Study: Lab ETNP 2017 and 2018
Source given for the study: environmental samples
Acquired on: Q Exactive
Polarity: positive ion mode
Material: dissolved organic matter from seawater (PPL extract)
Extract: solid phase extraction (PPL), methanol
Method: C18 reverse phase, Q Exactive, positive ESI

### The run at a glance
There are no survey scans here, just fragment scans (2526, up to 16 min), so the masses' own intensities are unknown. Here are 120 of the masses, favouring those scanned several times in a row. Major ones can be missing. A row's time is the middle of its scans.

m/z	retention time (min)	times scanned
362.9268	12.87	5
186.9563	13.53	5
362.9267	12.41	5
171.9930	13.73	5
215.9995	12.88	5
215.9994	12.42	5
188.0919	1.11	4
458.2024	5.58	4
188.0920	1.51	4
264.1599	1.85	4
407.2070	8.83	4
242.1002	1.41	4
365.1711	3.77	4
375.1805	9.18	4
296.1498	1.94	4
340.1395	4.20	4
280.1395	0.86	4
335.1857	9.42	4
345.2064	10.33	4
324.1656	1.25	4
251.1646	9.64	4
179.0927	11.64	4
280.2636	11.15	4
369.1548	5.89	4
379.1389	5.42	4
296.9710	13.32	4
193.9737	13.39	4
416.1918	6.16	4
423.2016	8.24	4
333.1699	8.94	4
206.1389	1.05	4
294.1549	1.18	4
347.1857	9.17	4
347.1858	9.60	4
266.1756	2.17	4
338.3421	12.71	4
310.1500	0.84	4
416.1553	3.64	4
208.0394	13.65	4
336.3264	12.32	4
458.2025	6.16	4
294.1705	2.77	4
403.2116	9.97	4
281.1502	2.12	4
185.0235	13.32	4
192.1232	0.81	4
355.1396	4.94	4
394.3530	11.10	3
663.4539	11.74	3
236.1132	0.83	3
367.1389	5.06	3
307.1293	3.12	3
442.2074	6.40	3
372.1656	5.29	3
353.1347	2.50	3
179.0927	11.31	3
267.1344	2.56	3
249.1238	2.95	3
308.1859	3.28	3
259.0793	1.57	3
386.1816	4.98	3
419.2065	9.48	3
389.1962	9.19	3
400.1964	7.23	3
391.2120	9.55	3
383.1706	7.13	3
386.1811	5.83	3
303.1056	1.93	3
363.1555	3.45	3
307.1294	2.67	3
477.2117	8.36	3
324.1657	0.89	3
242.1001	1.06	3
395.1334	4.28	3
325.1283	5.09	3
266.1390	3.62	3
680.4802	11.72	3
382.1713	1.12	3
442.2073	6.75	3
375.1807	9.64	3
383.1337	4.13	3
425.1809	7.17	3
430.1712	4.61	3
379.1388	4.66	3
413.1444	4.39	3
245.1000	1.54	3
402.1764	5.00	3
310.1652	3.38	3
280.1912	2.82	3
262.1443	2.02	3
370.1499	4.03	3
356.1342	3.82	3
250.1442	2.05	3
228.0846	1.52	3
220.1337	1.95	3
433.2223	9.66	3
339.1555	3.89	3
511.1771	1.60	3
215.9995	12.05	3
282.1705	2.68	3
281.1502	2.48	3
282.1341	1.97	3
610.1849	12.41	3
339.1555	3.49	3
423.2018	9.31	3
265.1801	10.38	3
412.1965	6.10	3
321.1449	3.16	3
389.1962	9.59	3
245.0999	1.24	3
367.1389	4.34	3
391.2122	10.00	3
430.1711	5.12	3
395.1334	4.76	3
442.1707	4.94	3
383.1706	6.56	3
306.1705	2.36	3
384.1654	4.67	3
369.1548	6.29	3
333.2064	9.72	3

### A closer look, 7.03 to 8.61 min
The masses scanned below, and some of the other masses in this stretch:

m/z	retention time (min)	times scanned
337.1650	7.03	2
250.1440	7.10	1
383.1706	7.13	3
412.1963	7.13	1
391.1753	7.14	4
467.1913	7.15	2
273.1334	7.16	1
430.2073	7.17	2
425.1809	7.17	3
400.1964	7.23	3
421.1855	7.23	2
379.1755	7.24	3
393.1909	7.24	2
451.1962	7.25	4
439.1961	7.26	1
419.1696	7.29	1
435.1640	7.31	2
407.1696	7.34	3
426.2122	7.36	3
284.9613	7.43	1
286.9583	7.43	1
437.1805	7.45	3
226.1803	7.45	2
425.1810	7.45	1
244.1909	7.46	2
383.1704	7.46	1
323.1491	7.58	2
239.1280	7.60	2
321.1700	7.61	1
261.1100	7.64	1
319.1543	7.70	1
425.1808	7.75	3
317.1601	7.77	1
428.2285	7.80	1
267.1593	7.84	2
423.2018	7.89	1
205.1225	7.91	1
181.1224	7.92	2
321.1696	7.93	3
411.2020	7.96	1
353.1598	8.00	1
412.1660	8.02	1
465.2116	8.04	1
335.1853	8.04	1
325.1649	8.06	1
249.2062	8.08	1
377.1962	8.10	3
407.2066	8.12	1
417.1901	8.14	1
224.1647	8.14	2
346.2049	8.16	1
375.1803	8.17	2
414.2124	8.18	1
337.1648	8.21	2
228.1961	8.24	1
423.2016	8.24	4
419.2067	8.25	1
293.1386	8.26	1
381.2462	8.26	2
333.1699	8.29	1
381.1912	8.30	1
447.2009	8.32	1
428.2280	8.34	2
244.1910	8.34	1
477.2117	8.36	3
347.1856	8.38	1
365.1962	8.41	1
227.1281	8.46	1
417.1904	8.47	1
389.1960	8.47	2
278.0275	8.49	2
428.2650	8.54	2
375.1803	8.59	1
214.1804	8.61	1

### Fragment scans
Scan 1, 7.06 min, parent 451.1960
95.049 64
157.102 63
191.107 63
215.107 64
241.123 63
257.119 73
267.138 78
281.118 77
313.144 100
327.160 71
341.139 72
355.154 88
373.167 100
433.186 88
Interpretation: Tentative composition C23H31O9+.
Fragment ions:
  433.186: C23H29O8+ (loss of H2O)
  355.154: C21H23O5+
  341.139: C20H21O5+
  327.160: C20H23O4+
  313.144: C19H21O4+
  267.138: C18H19O2+
  241.123: C16H17O2+
  215.107: C14H15O2+
  191.107: C12H15O2+
  157.102: C12H13+
  95.049: C6H7O+

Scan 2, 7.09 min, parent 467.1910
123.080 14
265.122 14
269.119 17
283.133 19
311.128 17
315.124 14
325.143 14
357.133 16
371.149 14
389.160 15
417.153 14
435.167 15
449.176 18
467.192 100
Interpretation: Tentative composition C23H31O10+.
Fragment ions:
  467.192: C23H31O10+ (precursor)
  389.160: C21H25O7+ (loss of C2H6O3)
  371.149: C21H23O6+
  357.133: C20H21O6+
  325.143: C20H21O4+
  315.124: C18H19O5+
  283.133: C18H19O3+
  123.080: C8H11O+

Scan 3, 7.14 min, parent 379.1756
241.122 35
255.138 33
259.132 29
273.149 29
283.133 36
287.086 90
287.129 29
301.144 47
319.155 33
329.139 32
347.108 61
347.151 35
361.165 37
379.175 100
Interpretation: Ion C20H27O7+, likely [M+H]+ of C20H26O7; structure open. This scan alone may not settle the call.
Fragment ions:
  379.175: C20H27O7+ (precursor)
  361.165: C20H25O6+ (loss of H2O)
  347.151: C19H23O6+ (loss of CH4O)
  329.139: C19H21O5+
  319.155: C18H23O5+ (loss of C2H4O2)
  301.144: C18H21O4+ (loss of C2H6O3)
  287.129: C17H19O4+ (loss of C3H8O3)
  283.133: C18H19O3+
  273.149: C17H21O3+
  255.138: C17H19O2+
  241.122: C16H17O2+

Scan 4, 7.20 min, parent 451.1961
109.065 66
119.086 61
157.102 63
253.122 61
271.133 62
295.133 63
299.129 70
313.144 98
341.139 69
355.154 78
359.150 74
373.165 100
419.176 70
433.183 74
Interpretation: Ion C23H31O9+, likely [M+H]+ of C23H30O9; structure open.
Fragment ions:
  373.165: C21H25O6+ (loss of C2H6O3)
  359.150: C20H23O6+ (loss of C3H8O3)
  355.154: C21H23O5+
  341.139: C20H21O5+
  313.144: C19H21O4+
  299.129: C18H19O4+
  271.133: C17H19O3+
  253.122: C17H17O2+
  157.102: C12H13+
  119.086: C9H11+
  109.065: C7H9O+

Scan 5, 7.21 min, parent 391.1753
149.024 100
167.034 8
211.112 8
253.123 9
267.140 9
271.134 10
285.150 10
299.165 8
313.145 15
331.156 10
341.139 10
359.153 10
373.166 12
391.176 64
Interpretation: Ion C21H27O7+, likely [M+H]+ of C21H26O7; structure open.
Fragment ions:
  391.176: C21H27O7+ (precursor)
  373.166: C21H25O6+ (loss of H2O)
  341.139: C20H21O5+
  331.156: C19H23O5+ (loss of C2H4O2)
  313.145: C19H21O4+ (loss of C2H6O3)
  299.165: C19H23O3+ (loss of C2H4O4)
  253.123: C17H17O2+
  211.112: C15H15O+
  167.034: C8H7O4+
  149.024: C8H5O3+

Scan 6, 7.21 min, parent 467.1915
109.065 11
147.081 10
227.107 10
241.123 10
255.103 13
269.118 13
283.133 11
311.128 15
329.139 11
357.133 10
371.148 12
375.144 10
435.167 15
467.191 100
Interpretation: Tentative composition C23H31O10+.
Fragment ions:
  467.191: C23H31O10+ (precursor)
  435.167: C22H27O9+ (loss of CH4O)
  375.144: C20H23O7+ (loss of C3H8O3)
  357.133: C20H21O6+
  329.139: C19H21O5+
  283.133: C18H19O3+
  269.118: C17H17O3+
  255.103: C16H15O3+
  241.123: C16H17O2+
  227.107: C15H15O2+
  147.081: C10H11O+
  109.065: C7H9O+

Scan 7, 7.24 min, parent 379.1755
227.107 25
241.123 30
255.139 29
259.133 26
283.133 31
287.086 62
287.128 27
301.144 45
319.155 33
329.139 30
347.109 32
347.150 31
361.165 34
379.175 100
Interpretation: Ion C20H27O7+, likely [M+H]+ of C20H26O7; structure open.
Fragment ions:
  379.175: C20H27O7+ (precursor)
  361.165: C20H25O6+ (loss of H2O)
  347.150: C19H23O6+ (loss of CH4O)
  329.139: C19H21O5+
  319.155: C18H23O5+ (loss of C2H4O2)
  301.144: C18H21O4+ (loss of C2H6O3)
  287.128: C17H19O4+ (loss of C3H8O3)
  283.133: C18H19O3+
  259.133: C16H19O3+
  255.139: C17H19O2+
  241.123: C16H17O2+
  227.107: C15H15O2+

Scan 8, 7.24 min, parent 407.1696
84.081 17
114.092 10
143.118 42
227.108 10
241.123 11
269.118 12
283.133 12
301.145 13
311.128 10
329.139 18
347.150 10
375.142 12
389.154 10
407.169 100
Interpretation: Losses from the precursor: C2H4O2 to 347.150. Small ions: 143.118 C7H15N2O+, 114.092 C6H12NO+, 84.081 C5H10N+. Often a marker: 84.081 (lysine or pipecolate immonium); isomers are possible.

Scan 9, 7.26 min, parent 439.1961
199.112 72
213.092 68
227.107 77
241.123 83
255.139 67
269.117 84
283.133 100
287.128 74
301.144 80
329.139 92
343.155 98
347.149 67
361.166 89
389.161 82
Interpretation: Tentative composition C22H31O9+.
Fragment ions:
  389.161: C21H25O7+
  361.166: C20H25O6+ (loss of C2H6O3)
  347.149: C19H23O6+ (loss of C3H8O3)
  343.155: C20H23O5+
  329.139: C19H21O5+
  301.144: C18H21O4+
  287.128: C17H19O4+
  255.139: C17H19O2+
  241.123: C16H17O2+
  227.107: C15H15O2+
  213.092: C14H13O2+
  199.112: C14H15O+

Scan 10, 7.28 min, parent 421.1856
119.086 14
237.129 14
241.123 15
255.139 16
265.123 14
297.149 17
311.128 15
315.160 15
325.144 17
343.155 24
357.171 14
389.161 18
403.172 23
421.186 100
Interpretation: Ion C22H29O8+, likely [M+H]+ of C22H28O8; structure open.
Fragment ions:
  421.186: C22H29O8+ (precursor)
  389.161: C21H25O7+ (loss of CH4O)
  357.171: C21H25O5+ (loss of CH2O2 + H2O)
  343.155: C20H23O5+ (loss of C2H6O3)
  325.144: C20H21O4+
  315.160: C19H23O4+
  311.128: C19H19O4+
  297.149: C19H21O3+
  255.139: C17H19O2+
  241.123: C16H17O2+
  237.129: C17H17O+
  119.086: C9H11+

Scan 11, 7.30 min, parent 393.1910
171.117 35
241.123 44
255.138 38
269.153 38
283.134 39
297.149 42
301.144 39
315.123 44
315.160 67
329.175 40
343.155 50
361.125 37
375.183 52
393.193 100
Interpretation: Ion C21H29O7+, likely [M+H]+ of C21H28O7; structure open.
Fragment ions:
  393.193: C21H29O7+ (precursor)
  343.155: C20H23O5+
  329.175: C20H25O4+ (loss of CH2O2 + H2O)
  315.160: C19H23O4+ (loss of C2H6O3)
  315.123: C18H19O5+
  301.144: C18H21O4+ (loss of C3H8O3)
  297.149: C19H21O3+
  283.134: C18H19O3+
  269.153: C18H21O2+
  255.138: C17H19O2+
  241.123: C16H17O2+
  171.117: C13H15+

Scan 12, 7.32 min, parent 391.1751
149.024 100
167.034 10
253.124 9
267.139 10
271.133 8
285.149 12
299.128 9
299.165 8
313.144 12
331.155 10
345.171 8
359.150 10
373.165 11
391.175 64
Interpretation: Ion C21H27O7+, likely [M+H]+ of C21H26O7; structure open.
Fragment ions:
  391.175: C21H27O7+ (precursor)
  373.165: C21H25O6+ (loss of H2O)
  359.150: C20H23O6+ (loss of CH4O)
  345.171: C20H25O5+ (loss of CH2O2)
  331.155: C19H23O5+ (loss of C2H4O2)
  313.144: C19H21O4+ (loss of C2H6O3)
  299.165: C19H23O3+ (loss of C2H4O4)
  299.128: C18H19O4+ (loss of C3H8O3)
  285.149: C18H21O3+
  271.133: C17H19O3+
  267.139: C18H19O2+
  167.034: C8H7O4+
  149.024: C8H5O3+

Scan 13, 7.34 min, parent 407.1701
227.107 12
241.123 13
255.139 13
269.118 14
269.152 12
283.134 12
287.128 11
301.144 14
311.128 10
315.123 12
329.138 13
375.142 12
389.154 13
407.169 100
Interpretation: Ion C21H27O8+, likely [M+H]+ of C21H26O8; structure open.
Fragment ions:
  407.169: C21H27O8+ (precursor)
  329.138: C19H21O5+ (loss of C2H6O3)
  315.123: C18H19O5+ (loss of C3H8O3)
  311.128: C19H19O4+
  301.144: C18H21O4+
  287.128: C17H19O4+
  283.134: C18H19O3+
  269.118: C17H17O3+
  255.139: C17H19O2+
  241.123: C16H17O2+
  227.107: C15H15O2+

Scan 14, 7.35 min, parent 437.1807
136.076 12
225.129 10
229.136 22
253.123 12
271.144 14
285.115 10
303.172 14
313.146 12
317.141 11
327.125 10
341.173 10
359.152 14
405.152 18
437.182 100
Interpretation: Ion formula C22H29O9+; adduct and structure open. This scan alone may not settle the call.

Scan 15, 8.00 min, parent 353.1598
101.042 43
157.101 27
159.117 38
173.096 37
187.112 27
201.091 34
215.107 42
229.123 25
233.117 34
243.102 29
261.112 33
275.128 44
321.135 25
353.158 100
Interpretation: Ion C18H25O7+, likely [M+H]+ of C18H24O7; structure open.
Fragment ions:
  353.158: C18H25O7+ (precursor)
  321.135: C17H21O6+ (loss of CH4O)
  275.128: C16H19O4+ (loss of C2H6O3)
  261.112: C15H17O4+ (loss of C3H8O3)
  243.102: C15H15O3+
  233.117: C14H17O3+
  229.123: C15H17O2+
  215.107: C14H15O2+
  201.091: C13H13O2+
  187.112: C13H15O+
  173.096: C12H13O+
  159.117: C12H15+
  157.101: C12H13+

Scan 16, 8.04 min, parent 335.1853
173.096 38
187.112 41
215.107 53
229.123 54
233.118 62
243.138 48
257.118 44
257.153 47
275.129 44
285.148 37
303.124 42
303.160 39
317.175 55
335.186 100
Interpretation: Ion formula C19H27O5+; adduct and structure open.
Fragment ions:
  335.186: C19H27O5+ (precursor)
  317.175: C19H25O4+ (loss of H2O)
  303.160: C18H23O4+ (loss of CH4O)
  285.148: C18H21O3+
  275.129: C16H19O4+ (loss of C3H8O)
  257.153: C17H21O2+ (loss of C2H6O3)
  257.118: C16H17O3+
  243.138: C16H19O2+ (loss of C3H8O3)
  233.118: C14H17O3+
  229.123: C15H17O2+
  215.107: C14H15O2+
  187.112: C13H15O+
  173.096: C12H13O+

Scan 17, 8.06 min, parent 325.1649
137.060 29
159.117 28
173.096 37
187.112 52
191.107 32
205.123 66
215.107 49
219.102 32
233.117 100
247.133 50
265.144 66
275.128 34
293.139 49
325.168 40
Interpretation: Ion C17H25O6+, likely [M+H]+ of C17H24O6; structure open.
Fragment ions:
  325.168: C17H25O6+ (precursor)
  293.139: C16H21O5+ (loss of CH4O)
  275.128: C16H19O4+
  265.144: C15H21O4+ (loss of C2H4O2)
  247.133: C15H19O3+ (loss of C2H6O3)
  233.117: C14H17O3+ (loss of C3H8O3)
  219.102: C13H15O3+
  215.107: C14H15O2+
  205.123: C13H17O2+
  191.107: C12H15O2+
  187.112: C13H15O+
  173.096: C12H13O+
  159.117: C12H15+
  137.060: C8H9O2+

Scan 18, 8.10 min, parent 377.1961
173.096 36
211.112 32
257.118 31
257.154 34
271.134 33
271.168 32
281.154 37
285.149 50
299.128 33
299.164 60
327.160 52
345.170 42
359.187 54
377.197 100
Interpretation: Ion C21H29O6+, likely [M+H]+ of C21H28O6; structure open.
Fragment ions:
  377.197: C21H29O6+ (precursor)
  359.187: C21H27O5+ (loss of H2O)
  345.170: C20H25O5+ (loss of CH4O)
  327.160: C20H23O4+
  299.164: C19H23O3+ (loss of C2H6O3)
  299.128: C18H19O4+
  285.149: C18H21O3+ (loss of C3H8O3)
  281.154: C19H21O2+
  271.134: C17H19O3+
  257.154: C17H21O2+
  257.118: C16H17O3+
  211.112: C15H15O+
  173.096: C12H13O+

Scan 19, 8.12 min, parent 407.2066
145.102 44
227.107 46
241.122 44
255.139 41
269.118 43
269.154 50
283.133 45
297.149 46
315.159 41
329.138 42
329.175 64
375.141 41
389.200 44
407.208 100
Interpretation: Ion C22H31O7+, likely [M+H]+ of C22H30O7; structure open.
Fragment ions:
  407.208: C22H31O7+ (precursor)
  329.175: C20H25O4+ (loss of C2H6O3)
  329.138: C19H21O5+
  315.159: C19H23O4+ (loss of C3H8O3)
  297.149: C19H21O3+
  269.154: C18H21O2+
  255.139: C17H19O2+
  241.122: C16H17O2+
  227.107: C15H15O2+
  145.102: C11H13+

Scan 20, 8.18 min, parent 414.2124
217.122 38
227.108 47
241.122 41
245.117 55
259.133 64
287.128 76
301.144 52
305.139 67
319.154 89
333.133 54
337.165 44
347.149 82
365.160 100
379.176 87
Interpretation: Ion C20H32NO8+, likely [M+NH4]+ of C20H28O8; structure open.
Fragment ions:
  379.176: C20H27O7+ (loss of H2O + NH3)
  365.160: C19H25O7+
  347.149: C19H23O6+
  337.165: C18H25O6+ (loss of C2H7NO2)
  333.133: C18H21O6+
  319.154: C18H23O5+
  305.139: C17H21O5+
  301.144: C18H21O4+
  287.128: C17H19O4+
  227.108: C15H15O2+
  217.122: C14H17O2+

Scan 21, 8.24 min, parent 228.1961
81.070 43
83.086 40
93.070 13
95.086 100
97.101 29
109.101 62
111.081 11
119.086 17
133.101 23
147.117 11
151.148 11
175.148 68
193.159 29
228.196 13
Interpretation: Ion formula C13H26NO2+; adduct and structure open.
Fragment ions:
  228.196: C13H26NO2+ (precursor)
  193.159: C13H21O+ (loss of H2O + NH3)
  175.148: C13H19+ (loss of 2 H2O + NH3)
  151.148: C11H19+ (loss of C2H7NO2)
  147.117: C11H15+
  133.101: C10H13+
  119.086: C9H11+
  111.081: C7H11O+
  109.101: C8H13+
  97.101: C7H13+
  95.086: C7H11+
  93.070: C7H9+
  83.086: C6H11+
  81.070: C6H9+

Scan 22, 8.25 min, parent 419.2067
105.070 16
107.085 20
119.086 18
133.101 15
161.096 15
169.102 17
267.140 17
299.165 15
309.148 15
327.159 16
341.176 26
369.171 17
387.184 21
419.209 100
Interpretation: Ion formula C23H31O7+; adduct and structure open.
Fragment ions:
  419.209: C23H31O7+ (precursor)
  369.171: C22H25O5+
  341.176: C21H25O4+ (loss of C2H6O3)
  327.159: C20H23O4+ (loss of C3H8O3)
  309.148: C20H21O3+
  299.165: C19H23O3+
  169.102: C13H13+
  161.096: C11H13O+
  133.101: C10H13+
  119.086: C9H11+
  107.085: C8H11+
  105.070: C8H9+

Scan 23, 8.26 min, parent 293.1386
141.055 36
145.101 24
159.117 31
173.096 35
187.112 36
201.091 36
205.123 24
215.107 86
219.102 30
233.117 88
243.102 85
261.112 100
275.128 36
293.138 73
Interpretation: Ion formula C16H21O5+; adduct and structure open.
Fragment ions:
  293.138: C16H21O5+ (precursor)
  275.128: C16H19O4+ (loss of H2O)
  261.112: C15H17O4+ (loss of CH4O)
  243.102: C15H15O3+
  233.117: C14H17O3+ (loss of C2H4O2)
  219.102: C13H15O3+ (loss of C3H6O2)
  215.107: C14H15O2+ (loss of C2H6O3)
  205.123: C13H17O2+ (loss of C3H4O3)
  201.091: C13H13O2+ (loss of C3H8O3)
  187.112: C13H15O+
  173.096: C12H13O+
  159.117: C12H15+
  145.101: C11H13+
  141.055: C7H9O3+

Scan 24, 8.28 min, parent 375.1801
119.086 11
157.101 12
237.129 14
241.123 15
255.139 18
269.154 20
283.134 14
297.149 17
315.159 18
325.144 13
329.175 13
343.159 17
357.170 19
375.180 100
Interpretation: Ion formula C21H27O6+; adduct and structure open.
Fragment ions:
  375.180: C21H27O6+ (precursor)
  357.170: C21H25O5+ (loss of H2O)
  329.175: C20H25O4+ (loss of CH2O2)
  325.144: C20H21O4+
  315.159: C19H23O4+ (loss of C2H4O2)
  297.149: C19H21O3+ (loss of C2H6O3)
  283.134: C18H19O3+ (loss of C3H8O3)
  269.154: C18H21O2+
  255.139: C17H19O2+
  241.123: C16H17O2+
  157.101: C12H13+
  119.086: C9H11+

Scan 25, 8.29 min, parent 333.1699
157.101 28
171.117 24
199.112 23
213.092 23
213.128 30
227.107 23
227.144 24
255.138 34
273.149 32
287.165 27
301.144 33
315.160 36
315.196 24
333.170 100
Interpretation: Ion formula C19H25O5+; adduct and structure open.
Fragment ions:
  333.170: C19H25O5+ (precursor)
  315.160: C19H23O4+ (loss of H2O)
  301.144: C18H21O4+ (loss of CH4O)
  287.165: C18H23O3+ (loss of CH2O2)
  273.149: C17H21O3+ (loss of C2H4O2)
  255.138: C17H19O2+ (loss of C2H6O3)
  227.144: C16H19O+
  227.107: C15H15O2+
  213.128: C15H17O+
  213.092: C14H13O2+
  199.112: C14H15O+
  171.117: C13H15+
  157.101: C12H13+

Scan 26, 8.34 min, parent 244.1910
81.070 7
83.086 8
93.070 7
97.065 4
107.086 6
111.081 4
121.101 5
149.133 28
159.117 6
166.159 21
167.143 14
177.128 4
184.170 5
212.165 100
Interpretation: Ion C13H26NO3+, likely [M+H]+ of C13H25NO3; structure open.
Fragment ions:
  212.165: C12H22NO2+ (loss of CH4O)
  184.170: C11H22NO+ (loss of C2H4O2)
  167.143: C11H19O+ (loss of C2H7NO2)
  166.159: C11H20N+ (loss of C2H6O3)
  159.117: C12H15+
  149.133: C11H17+
  121.101: C9H13+
  107.086: C8H11+
  93.070: C7H9+
  83.086: C6H11+
  81.070: C6H9+

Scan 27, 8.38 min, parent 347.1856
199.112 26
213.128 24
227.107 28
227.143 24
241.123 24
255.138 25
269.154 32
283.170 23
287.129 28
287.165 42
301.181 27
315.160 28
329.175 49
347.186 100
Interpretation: Ion formula C20H27O5+; adduct and structure open.
Fragment ions:
  347.186: C20H27O5+ (precursor)
  329.175: C20H25O4+ (loss of H2O)
  315.160: C19H23O4+ (loss of CH4O)
  301.181: C19H25O3+ (loss of CH2O2)
  287.165: C18H23O3+ (loss of C2H4O2)
  287.129: C17H19O4+ (loss of C3H8O)
  283.170: C19H23O2+ (loss of CH2O2 + H2O)
  269.154: C18H21O2+ (loss of C2H6O3)
  255.138: C17H19O2+ (loss of C3H8O3)
  241.123: C16H17O2+
  227.143: C16H19O+
  227.107: C15H15O2+
  213.128: C15H17O+
  199.112: C14H15O+

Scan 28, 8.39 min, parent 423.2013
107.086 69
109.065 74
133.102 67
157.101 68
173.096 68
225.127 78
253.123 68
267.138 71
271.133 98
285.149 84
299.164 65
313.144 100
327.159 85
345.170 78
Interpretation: Ion C22H31O8+, likely [M+H]+ of C22H30O8; structure open.
Fragment ions:
  345.170: C20H25O5+ (loss of C2H6O3)
  327.159: C20H23O4+
  313.144: C19H21O4+
  299.164: C19H23O3+
  285.149: C18H21O3+
  271.133: C17H19O3+
  225.127: C16H17O+
  173.096: C12H13O+
  157.101: C12H13+
  133.102: C10H13+
  109.065: C7H9O+
  107.086: C8H11+

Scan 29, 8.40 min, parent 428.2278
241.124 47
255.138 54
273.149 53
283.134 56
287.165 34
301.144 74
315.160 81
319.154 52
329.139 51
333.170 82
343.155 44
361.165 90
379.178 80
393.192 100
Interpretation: Ion C21H34NO8+, likely [M+NH4]+ of C21H30O8; structure open.
Fragment ions:
  393.192: C21H29O7+ (loss of H2O + NH3)
  361.165: C20H25O6+
  343.155: C20H23O5+
  333.170: C19H25O5+
  329.139: C19H21O5+
  319.154: C18H23O5+
  315.160: C19H23O4+
  301.144: C18H21O4+
  287.165: C18H23O3+
  283.134: C18H19O3+

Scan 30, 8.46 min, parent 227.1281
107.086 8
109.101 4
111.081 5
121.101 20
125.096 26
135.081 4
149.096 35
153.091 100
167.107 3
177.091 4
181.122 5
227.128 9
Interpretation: Ion C12H19O4+, likely [M+H]+ of C12H18O4; structure open.
Fragment ions:
  227.128: C12H19O4+ (precursor)
  181.122: C11H17O2+ (loss of CH2O2)
  153.091: C9H13O2+ (loss of C3H6O2)
  149.096: C10H13O+ (loss of C2H6O3)
  125.096: C8H13O+
  121.101: C9H13+
  111.081: C7H11O+
  107.086: C8H11+

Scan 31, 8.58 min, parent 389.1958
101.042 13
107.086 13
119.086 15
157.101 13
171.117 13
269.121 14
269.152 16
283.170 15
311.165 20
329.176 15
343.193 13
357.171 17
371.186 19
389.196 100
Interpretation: Ion formula C22H29O6+; adduct and structure open.
Fragment ions:
  389.196: C22H29O6+ (precursor)
  371.186: C22H27O5+ (loss of H2O)
  357.171: C21H25O5+ (loss of CH4O)
  329.176: C20H25O4+ (loss of C2H4O2)
  311.165: C20H23O3+ (loss of C2H6O3)
  283.170: C19H23O2+
  171.117: C13H15+
  157.101: C12H13+
  119.086: C9H11+
  107.086: C8H11+

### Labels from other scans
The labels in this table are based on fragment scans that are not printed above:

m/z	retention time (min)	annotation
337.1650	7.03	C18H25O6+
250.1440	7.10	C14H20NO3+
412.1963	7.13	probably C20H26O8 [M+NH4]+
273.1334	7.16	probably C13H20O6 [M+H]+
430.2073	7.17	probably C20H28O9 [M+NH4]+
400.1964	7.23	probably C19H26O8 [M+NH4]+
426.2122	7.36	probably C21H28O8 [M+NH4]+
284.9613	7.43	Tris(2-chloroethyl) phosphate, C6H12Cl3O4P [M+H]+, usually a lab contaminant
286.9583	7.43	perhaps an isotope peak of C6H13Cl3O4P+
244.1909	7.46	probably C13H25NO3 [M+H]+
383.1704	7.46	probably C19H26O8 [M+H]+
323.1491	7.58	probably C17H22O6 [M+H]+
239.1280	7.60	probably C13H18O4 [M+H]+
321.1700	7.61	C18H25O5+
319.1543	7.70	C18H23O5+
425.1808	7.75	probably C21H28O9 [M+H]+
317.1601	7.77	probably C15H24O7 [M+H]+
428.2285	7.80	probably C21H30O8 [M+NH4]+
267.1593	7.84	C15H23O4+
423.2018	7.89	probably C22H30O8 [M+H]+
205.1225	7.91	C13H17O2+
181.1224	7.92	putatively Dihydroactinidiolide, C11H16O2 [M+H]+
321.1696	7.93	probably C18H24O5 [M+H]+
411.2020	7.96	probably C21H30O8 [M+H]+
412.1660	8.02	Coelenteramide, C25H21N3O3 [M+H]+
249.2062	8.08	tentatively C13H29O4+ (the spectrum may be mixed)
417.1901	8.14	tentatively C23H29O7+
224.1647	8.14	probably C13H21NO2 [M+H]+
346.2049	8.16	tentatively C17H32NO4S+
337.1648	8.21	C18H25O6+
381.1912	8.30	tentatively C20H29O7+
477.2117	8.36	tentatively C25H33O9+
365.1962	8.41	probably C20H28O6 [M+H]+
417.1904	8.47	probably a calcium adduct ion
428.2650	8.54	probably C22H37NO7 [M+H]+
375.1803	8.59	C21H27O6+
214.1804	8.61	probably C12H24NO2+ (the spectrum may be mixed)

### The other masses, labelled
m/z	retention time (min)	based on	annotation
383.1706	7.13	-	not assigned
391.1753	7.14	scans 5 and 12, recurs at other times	probably C21H26O7 [M+H]+ (perhaps background, or a peak's tail)
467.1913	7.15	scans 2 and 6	tentatively C23H31O10+
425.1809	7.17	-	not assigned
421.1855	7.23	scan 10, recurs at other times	probably C22H28O8 [M+H]+ (perhaps background, or a peak's tail)
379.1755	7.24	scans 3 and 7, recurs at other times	probably C20H26O7 [M+H]+ (perhaps background, or a peak's tail)
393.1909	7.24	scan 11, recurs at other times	probably C21H28O7 [M+H]+ (perhaps background, or a peak's tail)
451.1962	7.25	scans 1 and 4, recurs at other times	probably C23H30O9 [M+H]+ (perhaps background, or a peak's tail)
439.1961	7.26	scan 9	tentatively C22H31O9+
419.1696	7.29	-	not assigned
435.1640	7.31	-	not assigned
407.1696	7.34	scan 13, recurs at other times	probably C21H26O8 [M+H]+ (perhaps background, or a peak's tail)
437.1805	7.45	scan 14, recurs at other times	probably C22H29O9+ (perhaps background, or a peak's tail)
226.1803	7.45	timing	probably [M+H-H2O]+ of the molecule that gives 244.1909 (C13H25NO3)
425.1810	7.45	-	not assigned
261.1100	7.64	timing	probably [M+Na]+ of the molecule that gives 239.1280 (C13H18O4)
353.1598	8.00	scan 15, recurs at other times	probably C18H24O7 [M+H]+ (perhaps background, or a peak's tail)
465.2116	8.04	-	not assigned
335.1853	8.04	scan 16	C19H27O5+
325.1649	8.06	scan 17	probably C17H24O6 [M+H]+
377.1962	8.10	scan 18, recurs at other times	probably C21H28O6 [M+H]+ (perhaps background, or a peak's tail)
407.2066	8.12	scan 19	probably C22H30O7 [M+H]+
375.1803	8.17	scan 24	C21H27O6+
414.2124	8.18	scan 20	probably C20H28O8 [M+NH4]+
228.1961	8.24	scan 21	C13H26NO2+
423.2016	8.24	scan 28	probably C22H30O8 [M+H]+
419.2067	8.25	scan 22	C23H31O7+
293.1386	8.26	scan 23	C16H21O5+
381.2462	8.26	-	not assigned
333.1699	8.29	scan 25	C19H25O5+
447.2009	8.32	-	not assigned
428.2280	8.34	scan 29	probably C21H30O8 [M+NH4]+
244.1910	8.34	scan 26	probably C13H25NO3 [M+H]+
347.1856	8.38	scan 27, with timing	probably [M+H-H2O]+ of the molecule that gives 365.1962 (C20H28O6)
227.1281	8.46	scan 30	probably C12H18O4 [M+H]+
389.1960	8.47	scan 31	C22H29O6+
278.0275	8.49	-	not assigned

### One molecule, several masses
- At 7.46 min, 2 masses probably come from one molecule, C13H25NO3: 244.1909 [M+H]+ and 226.1803 [M+H-H2O]+.
- At 7.60 min, 2 masses probably come from one molecule, C13H18O4: 239.1280 [M+H]+ and 261.1100 [M+Na]+.
- At 8.41 min, 2 masses probably come from one molecule, C20H28O6: 365.1962 [M+H]+ and 347.1856 [M+H-H2O]+.